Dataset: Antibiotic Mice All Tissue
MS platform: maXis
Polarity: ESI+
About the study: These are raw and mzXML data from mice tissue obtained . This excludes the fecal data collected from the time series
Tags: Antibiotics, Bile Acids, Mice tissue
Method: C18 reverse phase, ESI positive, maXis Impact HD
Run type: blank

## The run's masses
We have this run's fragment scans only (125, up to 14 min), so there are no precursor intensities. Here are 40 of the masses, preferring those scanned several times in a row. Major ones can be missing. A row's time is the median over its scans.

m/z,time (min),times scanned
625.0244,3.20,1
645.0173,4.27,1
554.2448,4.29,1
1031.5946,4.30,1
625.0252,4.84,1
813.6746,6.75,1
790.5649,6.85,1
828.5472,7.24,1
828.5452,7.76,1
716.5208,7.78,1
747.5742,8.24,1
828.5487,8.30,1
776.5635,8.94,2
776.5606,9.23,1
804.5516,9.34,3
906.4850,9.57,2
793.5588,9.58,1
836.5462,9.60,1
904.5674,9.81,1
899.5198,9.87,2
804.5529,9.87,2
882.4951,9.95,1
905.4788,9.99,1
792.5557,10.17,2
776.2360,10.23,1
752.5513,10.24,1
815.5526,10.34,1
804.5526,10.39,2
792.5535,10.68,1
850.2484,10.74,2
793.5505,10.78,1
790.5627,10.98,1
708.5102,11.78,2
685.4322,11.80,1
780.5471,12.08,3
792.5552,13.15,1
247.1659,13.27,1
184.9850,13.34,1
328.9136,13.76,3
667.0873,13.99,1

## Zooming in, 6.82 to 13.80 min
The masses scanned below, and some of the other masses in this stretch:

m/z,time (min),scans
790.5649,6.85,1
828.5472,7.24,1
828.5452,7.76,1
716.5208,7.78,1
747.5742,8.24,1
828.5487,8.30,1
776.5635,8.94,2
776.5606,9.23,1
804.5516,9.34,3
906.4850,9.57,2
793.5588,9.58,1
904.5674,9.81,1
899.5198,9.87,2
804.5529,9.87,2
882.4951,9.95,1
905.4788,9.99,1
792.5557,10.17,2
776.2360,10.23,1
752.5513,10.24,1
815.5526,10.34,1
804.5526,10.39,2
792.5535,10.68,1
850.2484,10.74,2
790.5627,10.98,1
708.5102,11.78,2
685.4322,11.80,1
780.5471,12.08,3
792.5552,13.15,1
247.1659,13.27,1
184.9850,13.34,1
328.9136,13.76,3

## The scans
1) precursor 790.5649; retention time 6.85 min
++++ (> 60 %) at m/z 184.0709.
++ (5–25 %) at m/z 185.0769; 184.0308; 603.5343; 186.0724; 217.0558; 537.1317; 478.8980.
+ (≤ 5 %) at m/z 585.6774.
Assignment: Best ion formula, uncertain: C42H81NO10P+. This scan alone may not settle the call.

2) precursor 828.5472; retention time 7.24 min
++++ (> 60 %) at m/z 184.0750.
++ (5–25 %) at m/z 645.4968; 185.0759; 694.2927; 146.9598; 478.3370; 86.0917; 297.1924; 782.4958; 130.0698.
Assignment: C48H79NO8P+; most likely C48H78NO8P as [M+H]+. No structure assigned. Confidence 0.87. Likely class: Glycerophospholipids.

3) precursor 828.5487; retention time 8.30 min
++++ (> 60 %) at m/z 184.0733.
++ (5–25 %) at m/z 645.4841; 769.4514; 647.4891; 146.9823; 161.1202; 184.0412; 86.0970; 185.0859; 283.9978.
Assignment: C48H79NO8P+; most likely C48H78NO8P as [M+H]+. No structure assigned. Confidence 0.80. Likely class: Glycerophospholipids.
Assigned peaks:
- m/z 86.0970 C5H12N+

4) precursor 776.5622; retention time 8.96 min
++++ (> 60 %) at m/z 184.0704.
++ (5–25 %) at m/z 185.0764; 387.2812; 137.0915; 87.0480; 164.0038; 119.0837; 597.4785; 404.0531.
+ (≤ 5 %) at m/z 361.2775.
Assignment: Best ion formula, uncertain: C45H79NO7P+.

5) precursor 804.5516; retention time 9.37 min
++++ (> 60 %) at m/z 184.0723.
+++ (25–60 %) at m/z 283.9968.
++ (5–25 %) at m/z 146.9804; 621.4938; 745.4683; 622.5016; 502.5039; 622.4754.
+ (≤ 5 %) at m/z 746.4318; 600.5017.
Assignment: C46H79NO8P+; most likely C46H78NO8P as [M+H]+. No structure assigned. Confidence 0.76. Likely class: Glycerophospholipids.
Assigned peaks:
- m/z 283.9968 C10H7NO7P+

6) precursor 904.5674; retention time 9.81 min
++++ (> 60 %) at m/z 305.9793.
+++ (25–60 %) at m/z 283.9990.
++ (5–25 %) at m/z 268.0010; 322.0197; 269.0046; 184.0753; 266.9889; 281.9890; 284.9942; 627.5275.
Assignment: Best ion formula, uncertain: C50H83NO11P+. Confidence 0.56.
Assigned peaks:
- m/z 268.0010 C10H7NO6P+
- m/z 266.9889 C7H8O9P+

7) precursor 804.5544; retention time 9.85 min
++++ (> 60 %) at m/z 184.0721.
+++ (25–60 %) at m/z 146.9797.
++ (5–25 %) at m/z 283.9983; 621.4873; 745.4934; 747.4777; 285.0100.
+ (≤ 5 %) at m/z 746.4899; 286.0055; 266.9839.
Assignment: C46H79NO8P+; most likely C46H78NO8P as [M+H]+. No structure assigned. Confidence 0.77. Likely class: Glycerophospholipids.

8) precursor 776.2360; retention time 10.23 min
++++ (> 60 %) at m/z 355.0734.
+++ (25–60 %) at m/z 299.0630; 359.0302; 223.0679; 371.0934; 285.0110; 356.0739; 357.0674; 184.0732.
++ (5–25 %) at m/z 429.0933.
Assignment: Likely siloxane background ion. Confidence 0.95.

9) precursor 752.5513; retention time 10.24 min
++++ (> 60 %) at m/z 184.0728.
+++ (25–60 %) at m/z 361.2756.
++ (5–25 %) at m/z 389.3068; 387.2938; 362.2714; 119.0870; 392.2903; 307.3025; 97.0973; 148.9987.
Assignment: C43H79NO7P+; most likely C43H78NO7P as [M+H]+. No structure assigned. Confidence 0.90. Likely class: Glycerophospholipids. This scan alone may not settle the call.
Assigned peaks:
- m/z 392.2903 C20H43NO4P+
- m/z 387.2938 C28H37N+•
- m/z 148.9987 C4H6O4P+

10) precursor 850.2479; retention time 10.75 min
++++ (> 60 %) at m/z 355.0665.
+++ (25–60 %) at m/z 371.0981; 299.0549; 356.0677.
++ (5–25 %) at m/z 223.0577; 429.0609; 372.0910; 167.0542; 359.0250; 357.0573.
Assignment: Likely siloxane background ion. This scan alone may not settle the call. Confidence 0.93.

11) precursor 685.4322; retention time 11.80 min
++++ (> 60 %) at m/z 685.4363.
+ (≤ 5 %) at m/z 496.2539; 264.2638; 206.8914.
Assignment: Best ion formula, uncertain: C42H63NaO4P+. This ion alone may not settle the call.

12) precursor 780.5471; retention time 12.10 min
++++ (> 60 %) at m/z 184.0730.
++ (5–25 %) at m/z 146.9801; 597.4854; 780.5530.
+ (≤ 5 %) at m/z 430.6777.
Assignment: Best ion formula, uncertain: C42H80NNaO8P+. Confidence 0.62. Likely class: Glycerophospholipids.

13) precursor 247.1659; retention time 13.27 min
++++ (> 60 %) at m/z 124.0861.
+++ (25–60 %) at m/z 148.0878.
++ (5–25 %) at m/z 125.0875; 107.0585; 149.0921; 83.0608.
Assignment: Best ion formula, uncertain: C12H19N6+. Confidence 0.74.
Assigned peaks:
- m/z 148.0878 C8H10N3+ (C4H9N3 lost)
- m/z 124.0861 C6H10N3+ (C6H9N3 lost)
- m/z 83.0608 C4H7N2+ (C8H12N4 lost)

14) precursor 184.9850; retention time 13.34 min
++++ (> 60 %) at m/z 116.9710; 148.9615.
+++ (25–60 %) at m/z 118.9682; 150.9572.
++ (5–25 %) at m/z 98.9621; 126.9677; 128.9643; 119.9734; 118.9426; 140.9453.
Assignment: Likely inorganic or metal-containing ion. Confidence 0.80.

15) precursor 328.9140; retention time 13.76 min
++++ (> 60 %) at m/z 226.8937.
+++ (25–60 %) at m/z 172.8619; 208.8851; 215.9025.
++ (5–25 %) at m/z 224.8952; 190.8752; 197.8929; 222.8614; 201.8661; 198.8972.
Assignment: Likely inorganic or metal-containing ion. Confidence 0.80.

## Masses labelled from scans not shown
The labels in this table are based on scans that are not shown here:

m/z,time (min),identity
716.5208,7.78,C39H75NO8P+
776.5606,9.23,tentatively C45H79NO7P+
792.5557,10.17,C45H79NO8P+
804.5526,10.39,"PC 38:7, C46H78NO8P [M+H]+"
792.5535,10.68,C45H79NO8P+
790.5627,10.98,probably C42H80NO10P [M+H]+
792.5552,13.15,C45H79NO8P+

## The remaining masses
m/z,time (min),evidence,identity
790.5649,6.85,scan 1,tentatively C42H81NO10P+
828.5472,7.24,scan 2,probably C48H78NO8P [M+H]+
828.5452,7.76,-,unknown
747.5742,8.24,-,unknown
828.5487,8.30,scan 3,probably C48H78NO8P [M+H]+
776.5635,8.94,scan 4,tentatively C45H79NO7P+
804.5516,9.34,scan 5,probably C46H78NO8P [M+H]+
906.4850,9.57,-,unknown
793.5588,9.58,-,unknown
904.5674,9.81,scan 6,tentatively C50H83NO11P+
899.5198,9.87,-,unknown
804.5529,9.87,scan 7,probably C46H78NO8P [M+H]+
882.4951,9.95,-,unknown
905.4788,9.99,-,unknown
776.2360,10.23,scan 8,probably a siloxane background ion
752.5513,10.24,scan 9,probably C43H78NO7P [M+H]+
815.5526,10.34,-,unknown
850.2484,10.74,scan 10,probably a siloxane background ion
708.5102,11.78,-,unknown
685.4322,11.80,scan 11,tentatively C42H63NaO4P+
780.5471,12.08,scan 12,tentatively C42H80NNaO8P+
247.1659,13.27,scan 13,tentatively C12H19N6+
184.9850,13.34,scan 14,probably an inorganic or metal-containing ion
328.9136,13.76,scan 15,probably an inorganic or metal-containing ion